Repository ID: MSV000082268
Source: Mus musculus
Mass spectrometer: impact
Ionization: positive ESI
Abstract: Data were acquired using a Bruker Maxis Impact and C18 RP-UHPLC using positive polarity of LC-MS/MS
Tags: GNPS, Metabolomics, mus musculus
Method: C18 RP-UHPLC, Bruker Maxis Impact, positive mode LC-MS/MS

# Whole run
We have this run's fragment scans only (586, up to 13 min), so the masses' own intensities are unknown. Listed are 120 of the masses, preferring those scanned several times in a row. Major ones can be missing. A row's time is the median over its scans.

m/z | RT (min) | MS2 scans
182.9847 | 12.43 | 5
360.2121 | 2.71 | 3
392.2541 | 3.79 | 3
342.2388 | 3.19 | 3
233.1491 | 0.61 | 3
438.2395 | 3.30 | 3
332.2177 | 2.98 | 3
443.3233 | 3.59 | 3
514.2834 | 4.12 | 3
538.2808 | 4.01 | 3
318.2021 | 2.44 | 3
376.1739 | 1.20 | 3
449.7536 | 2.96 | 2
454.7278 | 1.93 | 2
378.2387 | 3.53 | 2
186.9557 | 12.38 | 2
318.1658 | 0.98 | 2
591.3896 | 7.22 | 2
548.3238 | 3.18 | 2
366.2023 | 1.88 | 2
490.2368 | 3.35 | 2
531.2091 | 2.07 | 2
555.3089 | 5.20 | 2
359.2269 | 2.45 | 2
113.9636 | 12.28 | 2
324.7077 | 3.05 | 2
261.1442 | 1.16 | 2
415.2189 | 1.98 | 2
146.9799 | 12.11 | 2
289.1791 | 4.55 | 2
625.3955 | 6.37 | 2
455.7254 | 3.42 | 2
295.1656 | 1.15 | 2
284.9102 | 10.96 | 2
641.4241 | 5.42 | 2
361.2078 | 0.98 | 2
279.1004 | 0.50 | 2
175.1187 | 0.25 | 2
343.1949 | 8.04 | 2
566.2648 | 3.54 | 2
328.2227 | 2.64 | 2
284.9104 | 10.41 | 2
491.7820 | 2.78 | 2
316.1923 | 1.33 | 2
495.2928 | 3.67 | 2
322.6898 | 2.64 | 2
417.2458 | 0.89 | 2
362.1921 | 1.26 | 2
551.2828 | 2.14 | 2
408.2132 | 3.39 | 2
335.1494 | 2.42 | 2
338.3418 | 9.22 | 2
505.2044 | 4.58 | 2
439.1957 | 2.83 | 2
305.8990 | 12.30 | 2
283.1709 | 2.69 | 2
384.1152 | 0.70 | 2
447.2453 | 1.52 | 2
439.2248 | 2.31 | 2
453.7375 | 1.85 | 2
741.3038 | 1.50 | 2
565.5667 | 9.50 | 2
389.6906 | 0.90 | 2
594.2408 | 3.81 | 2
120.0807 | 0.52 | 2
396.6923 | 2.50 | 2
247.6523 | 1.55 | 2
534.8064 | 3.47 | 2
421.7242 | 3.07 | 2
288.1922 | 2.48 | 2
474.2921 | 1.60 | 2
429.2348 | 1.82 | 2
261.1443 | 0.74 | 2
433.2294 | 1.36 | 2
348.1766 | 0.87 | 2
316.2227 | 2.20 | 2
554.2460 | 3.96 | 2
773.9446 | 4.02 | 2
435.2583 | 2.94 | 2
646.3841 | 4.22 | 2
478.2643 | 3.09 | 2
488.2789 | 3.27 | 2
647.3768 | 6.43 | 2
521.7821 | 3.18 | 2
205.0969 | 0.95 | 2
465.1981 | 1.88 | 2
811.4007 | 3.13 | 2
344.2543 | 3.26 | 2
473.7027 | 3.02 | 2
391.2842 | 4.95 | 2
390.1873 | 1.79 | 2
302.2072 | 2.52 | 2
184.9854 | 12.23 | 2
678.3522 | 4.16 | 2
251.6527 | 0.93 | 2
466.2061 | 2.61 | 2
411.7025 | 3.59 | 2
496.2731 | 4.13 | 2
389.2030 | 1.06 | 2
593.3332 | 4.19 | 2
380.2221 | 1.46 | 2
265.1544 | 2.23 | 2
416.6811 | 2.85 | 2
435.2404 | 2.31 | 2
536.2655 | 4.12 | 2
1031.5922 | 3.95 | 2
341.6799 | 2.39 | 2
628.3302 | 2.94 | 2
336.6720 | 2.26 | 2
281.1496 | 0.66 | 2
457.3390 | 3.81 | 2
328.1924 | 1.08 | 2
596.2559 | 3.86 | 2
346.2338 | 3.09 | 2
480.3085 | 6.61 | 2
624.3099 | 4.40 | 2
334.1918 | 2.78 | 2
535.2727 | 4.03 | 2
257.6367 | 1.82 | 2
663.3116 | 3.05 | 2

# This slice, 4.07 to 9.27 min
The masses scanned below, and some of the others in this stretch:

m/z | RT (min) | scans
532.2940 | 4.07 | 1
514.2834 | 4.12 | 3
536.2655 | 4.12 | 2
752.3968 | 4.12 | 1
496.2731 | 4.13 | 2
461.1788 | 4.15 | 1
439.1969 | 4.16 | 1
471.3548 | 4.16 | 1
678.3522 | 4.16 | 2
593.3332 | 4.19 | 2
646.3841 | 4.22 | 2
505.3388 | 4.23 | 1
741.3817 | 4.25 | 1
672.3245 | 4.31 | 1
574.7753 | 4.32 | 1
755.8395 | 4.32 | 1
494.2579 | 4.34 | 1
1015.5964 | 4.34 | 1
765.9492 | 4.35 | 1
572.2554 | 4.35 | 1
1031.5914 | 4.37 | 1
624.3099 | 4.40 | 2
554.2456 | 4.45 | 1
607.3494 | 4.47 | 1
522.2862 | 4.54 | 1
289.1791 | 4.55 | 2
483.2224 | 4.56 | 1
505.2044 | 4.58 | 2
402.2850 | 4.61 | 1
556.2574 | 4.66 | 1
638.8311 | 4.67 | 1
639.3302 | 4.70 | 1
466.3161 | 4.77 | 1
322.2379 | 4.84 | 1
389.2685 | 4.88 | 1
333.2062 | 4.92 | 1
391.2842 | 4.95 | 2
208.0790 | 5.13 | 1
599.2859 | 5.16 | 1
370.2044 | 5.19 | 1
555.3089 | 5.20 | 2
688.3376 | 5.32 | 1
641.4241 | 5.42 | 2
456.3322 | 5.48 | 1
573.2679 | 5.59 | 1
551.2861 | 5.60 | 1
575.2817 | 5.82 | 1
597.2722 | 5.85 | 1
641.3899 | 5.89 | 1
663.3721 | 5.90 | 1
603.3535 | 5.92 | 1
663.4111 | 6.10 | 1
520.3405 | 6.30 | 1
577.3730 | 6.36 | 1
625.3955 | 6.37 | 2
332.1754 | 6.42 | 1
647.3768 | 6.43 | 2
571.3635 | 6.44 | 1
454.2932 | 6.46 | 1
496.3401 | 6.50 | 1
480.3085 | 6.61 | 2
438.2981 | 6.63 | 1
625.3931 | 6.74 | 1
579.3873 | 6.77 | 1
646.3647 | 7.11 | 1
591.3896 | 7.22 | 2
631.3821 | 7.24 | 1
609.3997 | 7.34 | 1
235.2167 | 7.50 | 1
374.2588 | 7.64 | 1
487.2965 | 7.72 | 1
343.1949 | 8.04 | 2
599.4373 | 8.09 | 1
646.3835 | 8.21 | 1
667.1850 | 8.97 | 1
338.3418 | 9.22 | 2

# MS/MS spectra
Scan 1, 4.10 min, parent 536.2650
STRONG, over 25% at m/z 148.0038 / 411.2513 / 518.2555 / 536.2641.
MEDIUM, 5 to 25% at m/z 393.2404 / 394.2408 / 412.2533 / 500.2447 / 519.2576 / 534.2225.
Level 3: C26H43NO7S | [M+Na]+ | CC(CCC(=O)NCCS(=O)(=O)O)C1CCC2C3C(O)CC4CC(=O)CCC4(C)C3CC(O)C12C or isomer

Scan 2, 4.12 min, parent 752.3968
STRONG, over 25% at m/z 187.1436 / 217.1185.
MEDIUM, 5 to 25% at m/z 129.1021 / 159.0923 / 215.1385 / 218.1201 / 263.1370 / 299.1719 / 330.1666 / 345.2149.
Formula: undetermined. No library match.

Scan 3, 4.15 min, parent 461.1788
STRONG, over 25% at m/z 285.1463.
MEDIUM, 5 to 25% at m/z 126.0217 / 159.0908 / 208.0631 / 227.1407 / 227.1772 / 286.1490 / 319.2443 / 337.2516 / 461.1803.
Precursor loses C6H8O6 to 285.1463. Small ions: 159.0908 C10H11N2+. Formula: undetermined. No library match.

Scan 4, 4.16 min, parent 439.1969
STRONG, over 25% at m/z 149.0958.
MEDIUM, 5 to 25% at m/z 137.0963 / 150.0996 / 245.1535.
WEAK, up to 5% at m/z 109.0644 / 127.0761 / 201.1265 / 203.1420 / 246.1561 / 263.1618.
Tentative composition C22H31O9+. (p = 0.60)

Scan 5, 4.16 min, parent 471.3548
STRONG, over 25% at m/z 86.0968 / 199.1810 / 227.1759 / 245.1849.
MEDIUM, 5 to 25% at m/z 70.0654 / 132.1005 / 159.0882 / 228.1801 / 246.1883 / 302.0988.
Ion C24H47N4O5+, likely [M+H]+ of C24H46N4O5; structure open. (p = 0.97)

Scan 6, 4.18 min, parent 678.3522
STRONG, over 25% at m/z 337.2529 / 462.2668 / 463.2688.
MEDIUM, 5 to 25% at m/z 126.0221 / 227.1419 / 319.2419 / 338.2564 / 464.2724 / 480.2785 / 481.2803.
Ion C32H56NO12S+, likely [M+H]+ of C32H55NO12S; structure open.

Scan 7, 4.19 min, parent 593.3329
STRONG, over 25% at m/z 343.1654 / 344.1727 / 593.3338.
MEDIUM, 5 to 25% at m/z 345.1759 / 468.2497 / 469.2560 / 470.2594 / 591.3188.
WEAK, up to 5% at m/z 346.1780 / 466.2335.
Ion C33H45N4O6+, likely [M+H]+ of C33H44N4O6; structure open. (p = 0.88).
Possible structures for C33H44N4O6 [M+H]+ (probability): CCC1=C(C)C(=O)NC1CC1=NC(=Cc2[nH]c(CC3NC(=O)C(CC)C3C)c(C)c2CCC(=O)O)C(CCC(=O)O)=C1C (in silico) 0.12; CCC=C(C)C(Cc1[nH]c(C=C2N=C(CC3NC(=O)C(C)=C3CC)C(C)=C2CCC(=O)O)c(CCC(=O)O)c1C)NC=O 0.04; other 0.84

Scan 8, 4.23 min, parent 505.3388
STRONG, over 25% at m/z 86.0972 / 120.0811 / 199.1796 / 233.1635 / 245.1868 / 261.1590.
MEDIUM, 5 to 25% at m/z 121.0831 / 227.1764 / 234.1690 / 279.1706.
Ion C27H45N4O5+, likely [M+H]+ of C27H44N4O5; structure open. (p = 0.98)

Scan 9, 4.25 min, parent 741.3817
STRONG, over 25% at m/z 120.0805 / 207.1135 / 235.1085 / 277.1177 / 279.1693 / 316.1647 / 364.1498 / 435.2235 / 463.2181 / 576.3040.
Ion C37H53N6O10+, likely [M+H]+ of C37H52N6O10; structure open. (p = 0.97).
Possible structures for C37H52N6O10 [M+H]+ (probability): CCC(C)C(NC(=O)C(CCC(=O)O)NC(=O)C(Cc1ccccc1)NC(=O)C(CO)NC(=O)C(N)C(C)C)C(=O)NC(Cc1ccccc1)C(=O)O (in silico) 0.09; CC(C)CC(NC(=O)C(CCC(=O)O)NC(=O)C(Cc1ccccc1)NC(=O)C(CO)NC(=O)C(N)C(C)C)C(=O)NC(Cc1ccccc1)C(=O)O (in silico) 0.03; other 0.88

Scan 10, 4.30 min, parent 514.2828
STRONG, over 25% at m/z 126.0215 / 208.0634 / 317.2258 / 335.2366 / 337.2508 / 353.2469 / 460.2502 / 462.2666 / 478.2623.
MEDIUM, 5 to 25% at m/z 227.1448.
Comes out with scan 1, and together they fit one molecule, C26H43NO7S, as [M+Na]+ there and [M+H]+ here. Going by this scan only: Precursor loses 2 H2O to 478.2623, 3 H2O to 460.2502. [M+H]+ of C26H43NO7S; best candidate, uncertain: 7-oxo-taurodeoxycholate, CC(CCC(=O)NCCS(=O)(=O)O)C1CCC2C3C(=O)CC4CC(O)CCC4(C)C3CC(O)C12C. (p = 0.50).
Possible structures for C26H43NO7S [M+H]+ (probability): 7-oxo-taurodeoxycholate, CC(CCC(=O)NCCS(=O)(=O)O)C1CCC2C3C(=O)CC4CC(O)CCC4(C)C3CC(O)C12C 0.50; other 0.50

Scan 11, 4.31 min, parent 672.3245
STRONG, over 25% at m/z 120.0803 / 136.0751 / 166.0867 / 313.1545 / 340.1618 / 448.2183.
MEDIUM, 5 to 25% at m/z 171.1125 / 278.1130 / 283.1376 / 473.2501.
Small ions: 166.0867 C9H12NO2+. Formula: undetermined. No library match.

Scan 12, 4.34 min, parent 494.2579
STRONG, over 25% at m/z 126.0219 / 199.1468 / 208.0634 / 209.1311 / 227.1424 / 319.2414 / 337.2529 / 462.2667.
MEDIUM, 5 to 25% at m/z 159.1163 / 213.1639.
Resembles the [M+H-H2O]+ spectrum of Taurocholic acid (CC(CCC(=O)NCCS(=O)(=O)O)C1CCC2C3C(O)CC4CC(O)CCC4(C)C3CC(O)C12C, m/z 498.2884); the precursor differs by -H4. That gives C26H40NO6S+. The link is tentative.

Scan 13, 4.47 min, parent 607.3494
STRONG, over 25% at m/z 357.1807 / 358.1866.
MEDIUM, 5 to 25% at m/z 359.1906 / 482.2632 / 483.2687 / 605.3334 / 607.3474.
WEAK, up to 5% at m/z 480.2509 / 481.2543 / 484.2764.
Tentative composition C34H47N4O6+. (p = 0.69).
Possible structures for C34H46N4O6 [M+H]+ (probability): CCC1=C(C)C(Cc2[nH]c(C=C3N=C(CC4NC(=O)C(C)C4CC)C(C)=C3CCC(=O)O)c(CCC(=O)OC)c2C)NC1=O (in silico) 0.14; CCC1=C(C)C(Cc2[nH]c(C=C3N=C(CC4NC(=O)C(C)C4CC)C(C)=C3CCC(=O)OC)c(CCC(=O)O)c2C)NC1=O (in silico) 0.03; other 0.83

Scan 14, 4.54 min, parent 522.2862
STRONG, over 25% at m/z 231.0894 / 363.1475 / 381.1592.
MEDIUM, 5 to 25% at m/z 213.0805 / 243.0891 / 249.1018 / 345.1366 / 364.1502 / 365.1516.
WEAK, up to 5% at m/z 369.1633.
Tentative composition C26H45NNaO6S+. (p = 0.66).
Possible structures for C26H45NO6S [M+Na]+ (probability): Taurodeoxycholic acid, CC(CCC(=O)NCCS(=O)(=O)O)C1CCC2C3CCC4CC(O)CCC4(C)C3CC(O)C12C 0.15; other 0.85

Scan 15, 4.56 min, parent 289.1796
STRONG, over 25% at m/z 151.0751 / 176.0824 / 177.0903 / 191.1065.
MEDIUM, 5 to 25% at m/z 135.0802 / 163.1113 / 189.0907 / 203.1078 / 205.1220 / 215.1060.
Ion formula C18H25O3+; adduct and structure open. (p = 1.00)

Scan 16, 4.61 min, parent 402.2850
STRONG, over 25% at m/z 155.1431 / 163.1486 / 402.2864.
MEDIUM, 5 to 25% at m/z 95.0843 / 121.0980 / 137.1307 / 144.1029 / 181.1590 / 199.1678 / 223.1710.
Ion formula C21H40NO6+; adduct and structure open. This scan alone may not settle the call.

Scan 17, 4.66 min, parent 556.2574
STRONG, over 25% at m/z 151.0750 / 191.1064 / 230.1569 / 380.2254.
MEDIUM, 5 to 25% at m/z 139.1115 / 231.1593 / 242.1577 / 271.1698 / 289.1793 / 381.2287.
Precursor loses C6H8O6 to 380.2254. Ion C27H42NO9S+, likely [M+H]+ of C27H41NO9S; structure open. (p = 0.89).
Possible structures for C27H41NO9S [M+H]+ (probability): CSCCNC(=O)C(C)CCCC1(C)CCc2cc(OC3OC(C(=O)O)C(O)C(O)C3O)c(C)c(C)c2O1 (in silico) 0.17; other 0.83

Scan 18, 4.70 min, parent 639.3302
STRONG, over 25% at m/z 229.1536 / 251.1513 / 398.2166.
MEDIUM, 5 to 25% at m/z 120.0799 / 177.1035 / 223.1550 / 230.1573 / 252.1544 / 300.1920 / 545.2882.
Formula: undetermined. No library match.

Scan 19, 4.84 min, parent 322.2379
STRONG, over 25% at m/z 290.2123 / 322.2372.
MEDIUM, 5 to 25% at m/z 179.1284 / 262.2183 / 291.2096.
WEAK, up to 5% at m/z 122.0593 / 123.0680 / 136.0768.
Precursor loses CH4O to 290.2123. [M+H]+ of C19H31NO3; a weak lead is methyl 12-(5-hydroxy-6-methyl-2-pyridinyl)dodecanoate, COC(=O)CCCCCCCCCCCc1ccc(O)c(C)n1 or something close to it. (p = 0.51).
Possible structures for C19H31NO3 [M+H]+ (probability): methyl 12-(5-hydroxy-6-methyl-2-pyridinyl)dodecanoate, COC(=O)CCCCCCCCCCCc1ccc(O)c(C)n1 0.27; other 0.73

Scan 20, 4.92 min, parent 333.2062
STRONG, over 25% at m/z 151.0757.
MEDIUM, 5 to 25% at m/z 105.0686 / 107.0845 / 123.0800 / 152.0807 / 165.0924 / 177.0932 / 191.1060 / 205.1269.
[M+H]+ of C20H28O4; a weak lead is 7'-carboxy-gamma-tocotrienol, CC(=CCCC1(C)CCc2cc(O)c(C)c(C)c2O1)CCC(=O)O or something close to it. (p = 0.50).
Possible structures for C20H28O4 [M+H]+ (probability): 7'-carboxy-gamma-tocotrienol, CC(=CCCC1(C)CCc2cc(O)c(C)c(C)c2O1)CCC(=O)O 0.29; CC(C)=CCc1c(O)c(C)c(C)c2c1CCC(C)(CCC(=O)O)O2 0.14; CCOC(=O)C(C)=CCCC1(C)CCc2cc(O)c(C)c(C)c2O1 0.08; other 0.49

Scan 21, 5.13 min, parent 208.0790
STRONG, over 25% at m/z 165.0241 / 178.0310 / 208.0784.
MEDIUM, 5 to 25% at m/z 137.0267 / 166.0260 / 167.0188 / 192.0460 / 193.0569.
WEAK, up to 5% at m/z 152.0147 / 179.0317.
Tentative composition C11H14NOS+. The call may need more than this one scan. (p = 0.76)

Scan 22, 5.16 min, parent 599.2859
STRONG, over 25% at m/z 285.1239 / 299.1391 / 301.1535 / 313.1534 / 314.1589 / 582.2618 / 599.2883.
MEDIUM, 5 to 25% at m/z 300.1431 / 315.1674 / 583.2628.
[M+H]+ of C34H38N4O6; a weak lead is C=CC1=C(C)C(=Cc2[nH]c(Cc3[nH]c(C=C4NC(=O)C(C)=C4C=C)c(C)c3CCC(=O)O)c(CCC(=O)OC)c2C)NC1=O or something close to it. (p = 0.51). Class: Tetrapyrroles and derivatives.
Possible structures for C34H38N4O6 [M+H]+ (probability): C=CC1=C(C)C(=Cc2[nH]c(Cc3[nH]c(C=C4NC(=O)C(C)=C4C=C)c(C)c3CCC(=O)O)c(CCC(=O)OC)c2C)NC1=O 0.13; C=CC1=C(C)C(=O)NC1=Cc1[nH]c(Cc2[nH]c(C=C3NC(=O)C(C)=C3C=C)c(C)c2CCC(=O)OC)c(CCC(=O)O)c1C 0.04; other 0.83

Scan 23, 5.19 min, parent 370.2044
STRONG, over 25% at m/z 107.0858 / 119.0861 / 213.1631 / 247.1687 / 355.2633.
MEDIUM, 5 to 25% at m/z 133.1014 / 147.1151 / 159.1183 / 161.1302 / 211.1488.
Small ions: 133.1014 C10H13+, 119.0861 C9H11+, 107.0858 C8H11+. Formula: undetermined. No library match.

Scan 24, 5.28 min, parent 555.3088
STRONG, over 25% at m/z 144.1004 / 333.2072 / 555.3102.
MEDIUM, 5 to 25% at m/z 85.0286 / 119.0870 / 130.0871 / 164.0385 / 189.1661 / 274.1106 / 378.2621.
Small ions: 85.0286 C4H5O2+. Formula: undetermined. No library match.

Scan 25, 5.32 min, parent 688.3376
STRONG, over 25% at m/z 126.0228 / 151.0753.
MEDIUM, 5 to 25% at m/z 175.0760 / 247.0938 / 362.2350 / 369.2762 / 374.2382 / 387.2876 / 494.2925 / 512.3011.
Tentative composition C33H54NO12S+. (p = 0.67).
Possible structures for C33H53NO12S [M+H]+ (probability): Cc1c(OC2OC(C(=O)O)C(O)C(O)C2O)cc2c(c1C)OC(C)(CCCC(C)CCCC(C)CCC(=O)NCCS(=O)(=O)O)CC2 (in silico) 0.11; other 0.89

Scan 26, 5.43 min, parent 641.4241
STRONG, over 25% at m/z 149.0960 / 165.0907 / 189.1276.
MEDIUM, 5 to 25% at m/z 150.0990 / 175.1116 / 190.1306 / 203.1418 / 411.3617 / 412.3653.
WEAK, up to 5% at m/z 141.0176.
Ion C35H61O10+, likely [M+H]+ of C35H60O10; structure open. (p = 0.78)

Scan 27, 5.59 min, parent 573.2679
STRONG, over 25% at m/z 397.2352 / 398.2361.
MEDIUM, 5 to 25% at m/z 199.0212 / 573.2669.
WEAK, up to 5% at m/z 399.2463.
Precursor loses C6H8O6 to 397.2352. Tentative composition C29H42NaO10+. (p = 0.51)

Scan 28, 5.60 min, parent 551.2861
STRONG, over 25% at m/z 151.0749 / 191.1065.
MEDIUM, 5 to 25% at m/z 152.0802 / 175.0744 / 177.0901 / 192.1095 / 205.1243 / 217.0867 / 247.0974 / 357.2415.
Tentative composition C29H43O10+. This ion alone may not settle the call. (p = 0.80)

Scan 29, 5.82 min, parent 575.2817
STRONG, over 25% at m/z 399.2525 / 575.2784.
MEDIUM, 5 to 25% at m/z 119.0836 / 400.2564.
Tentative composition C29H44NaO10+. (p = 0.74)

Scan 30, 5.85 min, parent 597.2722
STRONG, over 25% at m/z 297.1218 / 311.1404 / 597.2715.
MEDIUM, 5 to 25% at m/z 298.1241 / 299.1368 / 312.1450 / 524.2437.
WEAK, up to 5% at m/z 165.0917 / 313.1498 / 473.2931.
Ion C34H37N4O6+, likely [M+H]+ of C34H36N4O6; structure open. (p = 0.88).
Possible structures for C34H36N4O6 [M+H]+ (probability): C=CC1=C(C)C(C=c2[nH]c(=Cc3[nH]c(C=C4NC(=O)C(C)=C4C=C)c(C)c3CCC(=O)O)c(CCC(=O)OC)c2C)=NC1=O (in silico) 0.05; C=CC1=C(C)C(C=c2[nH]c(=Cc3[nH]c(C=C4NC(=O)C(C)=C4C=C)c(C)c3CCC(=O)OC)c(CCC(=O)O)c2C)=NC1=O (in silico) 0.05; other 0.90

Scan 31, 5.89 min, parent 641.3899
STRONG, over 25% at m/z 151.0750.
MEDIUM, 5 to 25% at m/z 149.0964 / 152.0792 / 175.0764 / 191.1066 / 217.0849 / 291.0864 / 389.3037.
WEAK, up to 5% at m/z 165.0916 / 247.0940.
Ion C34H57O11+, likely [M+H]+ of C34H56O11; structure open. (p = 0.82)

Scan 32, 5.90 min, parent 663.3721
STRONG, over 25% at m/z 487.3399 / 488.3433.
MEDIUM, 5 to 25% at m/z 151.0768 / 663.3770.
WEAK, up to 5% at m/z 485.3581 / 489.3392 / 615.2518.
Comes out with scan 31, and the two masses fit one molecule, C34H56O11, as [M+H]+ there and [M+Na]+ here. That would make the ion C34H56NaO11+.

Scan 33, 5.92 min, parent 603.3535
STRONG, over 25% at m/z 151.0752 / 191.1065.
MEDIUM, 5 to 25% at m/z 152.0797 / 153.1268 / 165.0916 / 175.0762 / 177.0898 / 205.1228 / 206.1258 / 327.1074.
Tentative composition C34H51O9+. (p = 0.87)

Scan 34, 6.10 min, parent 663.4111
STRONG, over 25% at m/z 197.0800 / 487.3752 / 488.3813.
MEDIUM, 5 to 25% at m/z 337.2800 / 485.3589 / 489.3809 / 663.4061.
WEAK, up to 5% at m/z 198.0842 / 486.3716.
Ion C35H60NaO10+, likely [M+Na]+ of C35H60O10; structure open. (p = 0.79) Class: Steroids and steroid derivatives.

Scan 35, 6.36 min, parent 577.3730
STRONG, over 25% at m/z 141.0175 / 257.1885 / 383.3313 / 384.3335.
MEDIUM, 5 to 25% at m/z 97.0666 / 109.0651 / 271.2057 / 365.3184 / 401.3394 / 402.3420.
Precursor loses C6H8O6 to 401.3394. Ion C33H53O8+, likely [M+H]+ of C33H52O8; structure open. (p = 0.85)

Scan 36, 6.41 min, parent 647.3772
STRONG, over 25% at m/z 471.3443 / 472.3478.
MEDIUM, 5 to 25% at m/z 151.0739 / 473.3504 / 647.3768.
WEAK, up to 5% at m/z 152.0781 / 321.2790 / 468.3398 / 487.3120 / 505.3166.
Precursor loses C6H8O6 to 471.3443. Ion C34H56NaO10+, likely [M+Na]+ of C34H56O10; structure open. (p = 0.87)

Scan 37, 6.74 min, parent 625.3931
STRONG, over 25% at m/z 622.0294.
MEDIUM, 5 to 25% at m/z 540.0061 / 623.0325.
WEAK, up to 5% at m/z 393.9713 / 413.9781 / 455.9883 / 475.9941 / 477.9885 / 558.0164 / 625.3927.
Tentative composition C34H57O10+. The call may need more than this one scan. Some main peaks are unassigned, so the spectrum may be mixed.

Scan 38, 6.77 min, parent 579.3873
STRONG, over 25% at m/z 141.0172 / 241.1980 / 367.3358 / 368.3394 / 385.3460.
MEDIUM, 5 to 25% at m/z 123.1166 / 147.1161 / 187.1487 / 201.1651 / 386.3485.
Ion formula C33H55O8+; adduct and structure open. (p = 0.99)

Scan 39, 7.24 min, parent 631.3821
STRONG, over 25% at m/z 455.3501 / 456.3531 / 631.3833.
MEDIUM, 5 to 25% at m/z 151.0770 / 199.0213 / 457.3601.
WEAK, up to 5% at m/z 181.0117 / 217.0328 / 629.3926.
Precursor loses C6H8O6 to 455.3501. Ion C34H56NaO9+, likely [M+Na]+ of C34H56O9; structure open. (p = 0.85)

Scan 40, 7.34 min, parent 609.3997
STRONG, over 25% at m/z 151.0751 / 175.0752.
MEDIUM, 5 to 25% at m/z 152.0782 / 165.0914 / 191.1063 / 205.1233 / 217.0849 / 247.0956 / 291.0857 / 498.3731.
Ion C34H57O9+, likely [M+H]+ of C34H56O9; structure open. (p = 0.91)

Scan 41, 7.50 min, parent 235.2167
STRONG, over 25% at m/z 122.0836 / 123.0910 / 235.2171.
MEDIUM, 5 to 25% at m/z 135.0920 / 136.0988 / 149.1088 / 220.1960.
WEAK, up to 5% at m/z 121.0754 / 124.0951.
Ion C15H27N2+, likely [M+H]+ of C15H26N2; structure open. (p = 0.93)

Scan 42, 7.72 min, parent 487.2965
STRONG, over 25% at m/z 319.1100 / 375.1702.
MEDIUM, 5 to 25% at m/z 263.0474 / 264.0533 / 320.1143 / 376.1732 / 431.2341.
Precursor loses C4H8 to 431.2341. [M+H]+ of C29H43O4P; best candidate, uncertain: CC(C)(C)c1cc2c(c(C(C)(C)C)c1)OP(=O)(O)Oc1c(cc(C(C)(C)C)cc1C(C)(C)C)C2. (p = 0.53).
Possible structures for C29H43O4P [M+H]+ (probability): CC(C)(C)c1cc2c(c(C(C)(C)C)c1)OP(=O)(O)Oc1c(cc(C(C)(C)C)cc1C(C)(C)C)C2 0.53; CC(C)(C)c1ccc2c(C(C)(C)C)c1Cc1c(C(C)(C)C)ccc(c1C(C)(C)C)OP(=O)(O)O2 0.04; COP1(=O)Oc2c(cc(C(C)(C)C)cc2C(C)(C)C)-c2cc(C(C)(C)C)cc(C(C)(C)C)c2O1 0.04; CC(C)(C)c1cc2c(c(C(C)(C)C)c1)Cc1c(cc(C(C)(C)C)cc1C(C)(C)C)OP(=O)(O)O2 0.04; other 0.35

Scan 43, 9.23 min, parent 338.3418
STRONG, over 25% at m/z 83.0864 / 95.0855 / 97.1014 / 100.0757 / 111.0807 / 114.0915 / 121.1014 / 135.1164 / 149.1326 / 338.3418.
Ion C22H44NO+, likely [M+H]+ of C22H43NO; structure open. (p = 0.97)

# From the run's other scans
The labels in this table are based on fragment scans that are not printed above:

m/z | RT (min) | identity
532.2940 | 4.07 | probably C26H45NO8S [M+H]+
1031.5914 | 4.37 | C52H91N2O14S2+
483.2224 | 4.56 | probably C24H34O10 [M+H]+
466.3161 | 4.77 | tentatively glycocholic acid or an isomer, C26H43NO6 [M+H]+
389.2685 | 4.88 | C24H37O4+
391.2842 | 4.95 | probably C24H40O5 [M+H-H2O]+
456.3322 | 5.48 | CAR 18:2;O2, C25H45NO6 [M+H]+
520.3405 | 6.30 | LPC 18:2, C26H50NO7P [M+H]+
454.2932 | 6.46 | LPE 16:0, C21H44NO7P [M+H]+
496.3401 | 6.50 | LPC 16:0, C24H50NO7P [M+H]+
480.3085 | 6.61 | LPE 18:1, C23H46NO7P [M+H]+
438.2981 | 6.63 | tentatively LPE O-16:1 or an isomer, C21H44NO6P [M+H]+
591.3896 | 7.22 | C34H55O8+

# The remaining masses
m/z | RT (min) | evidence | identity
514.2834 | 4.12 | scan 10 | tentatively 7-oxo-taurodeoxycholate, C26H43NO7S [M+H]+
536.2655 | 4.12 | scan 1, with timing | tentatively CC(CCC(=O)NCCS(=O)(=O)O)C1CCC2C3C(O)CC4CC(=O)CCC4(C)C3CC(O)C12C or an isomer, C26H43NO7S [M+Na]+, though it may just be [M+Na]+ of the molecule that gives 514.2834 (tentatively 7-oxo-taurodeoxycholate)
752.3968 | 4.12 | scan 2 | no label
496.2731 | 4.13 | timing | probably [M+H-H2O]+ of the molecule that gives 514.2834 (tentatively 7-oxo-taurodeoxycholate)
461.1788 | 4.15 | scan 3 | no label
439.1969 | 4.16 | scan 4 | tentatively C22H31O9+
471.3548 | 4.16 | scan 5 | probably C24H46N4O5 [M+H]+
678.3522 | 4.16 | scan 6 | probably C32H55NO12S [M+H]+
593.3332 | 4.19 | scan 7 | probably C33H44N4O6 [M+H]+
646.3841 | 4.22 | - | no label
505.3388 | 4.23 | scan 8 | probably C27H44N4O5 [M+H]+
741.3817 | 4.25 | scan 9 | probably C37H52N6O10 [M+H]+
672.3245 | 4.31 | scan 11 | no label
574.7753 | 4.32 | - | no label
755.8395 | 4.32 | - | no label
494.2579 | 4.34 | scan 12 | C26H40NO6S+
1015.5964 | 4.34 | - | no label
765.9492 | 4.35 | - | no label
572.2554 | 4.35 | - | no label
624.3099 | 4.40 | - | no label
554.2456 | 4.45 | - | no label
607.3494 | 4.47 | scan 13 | tentatively C34H47N4O6+
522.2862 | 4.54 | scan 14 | tentatively C26H45NNaO6S+
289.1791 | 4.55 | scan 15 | C18H25O3+
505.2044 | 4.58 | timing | probably [M+Na]+ of the molecule that gives 483.2224 (C24H34O10)
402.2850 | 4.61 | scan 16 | probably C21H40NO6+
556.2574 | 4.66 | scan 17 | probably C27H41NO9S [M+H]+
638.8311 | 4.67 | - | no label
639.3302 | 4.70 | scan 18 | no label
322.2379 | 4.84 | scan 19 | tentatively methyl 12-(5-hydroxy-6-methyl-2-pyridinyl)dodecanoate or an isomer, C19H31NO3 [M+H]+
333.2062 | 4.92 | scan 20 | tentatively 7'-carboxy-gamma-tocotrienol or an isomer, C20H28O4 [M+H]+
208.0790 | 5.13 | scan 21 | tentatively C11H14NOS+
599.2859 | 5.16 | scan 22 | tentatively C=CC1=C(C)C(=Cc2[nH]c(Cc3[nH]c(C=C4NC(=O)C(C)=C4C=C)c(C)c3CCC(=O)O)c(CCC(=O)OC)c2C)NC1=O or an isomer, C34H38N4O6 [M+H]+
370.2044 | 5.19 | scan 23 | no label
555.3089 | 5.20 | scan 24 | no label
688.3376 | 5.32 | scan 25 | tentatively C33H54NO12S+
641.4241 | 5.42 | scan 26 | probably C35H60O10 [M+H]+
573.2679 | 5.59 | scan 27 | tentatively C29H42NaO10+
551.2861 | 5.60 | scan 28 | tentatively C29H43O10+
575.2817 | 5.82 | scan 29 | tentatively C29H44NaO10+
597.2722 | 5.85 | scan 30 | probably C34H36N4O6 [M+H]+
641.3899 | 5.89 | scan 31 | probably C34H56O11 [M+H]+
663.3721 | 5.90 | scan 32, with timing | probably [M+Na]+ of the molecule that gives 641.3899 (C34H56O11)
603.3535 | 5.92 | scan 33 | tentatively C34H51O9+
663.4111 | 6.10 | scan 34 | probably C35H60O10 [M+Na]+
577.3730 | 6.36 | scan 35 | probably C33H52O8 [M+H]+
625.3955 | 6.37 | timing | probably [M+H]+ of the molecule that gives 647.3768 (C34H56O10)
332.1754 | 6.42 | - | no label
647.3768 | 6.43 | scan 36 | probably C34H56O10 [M+Na]+
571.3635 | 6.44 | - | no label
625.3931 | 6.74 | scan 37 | tentatively C34H57O10+ (the spectrum may be mixed)
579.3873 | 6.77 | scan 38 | C33H55O8+
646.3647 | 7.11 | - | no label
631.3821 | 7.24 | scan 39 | probably C34H56O9 [M+Na]+
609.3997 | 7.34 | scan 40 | probably C34H56O9 [M+H]+
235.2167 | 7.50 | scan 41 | probably C15H26N2 [M+H]+
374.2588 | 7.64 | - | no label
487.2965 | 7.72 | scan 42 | tentatively CC(C)(C)c1cc2c(c(C(C)(C)C)c1)OP(=O)(O)Oc1c(cc(C(C)(C)C)cc1C(C)(C)C)C2, C29H43O4P [M+H]+, usually a lab contaminant
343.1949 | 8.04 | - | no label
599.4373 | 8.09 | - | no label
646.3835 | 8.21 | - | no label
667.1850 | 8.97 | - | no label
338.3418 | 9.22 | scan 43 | probably C22H43NO [M+H]+

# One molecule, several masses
- At 4.12 min, 2 masses probably come from one molecule, tentatively 7-oxo-taurodeoxycholate (C26H43NO7S): 514.2834 [M+H]+ and 496.2731 [M+H-H2O]+.
- At 4.56 min, 2 masses probably come from one molecule, C24H34O10: 483.2224 [M+H]+ and 505.2044 [M+Na]+.
- At 5.89 min, 2 masses probably come from one molecule, C34H56O11: 641.3899 [M+H]+ and 663.3721 [M+Na]+.
- At 6.43 min, 2 masses probably come from one molecule, C34H56O10: 647.3768 [M+Na]+ and 625.3955 [M+H]+.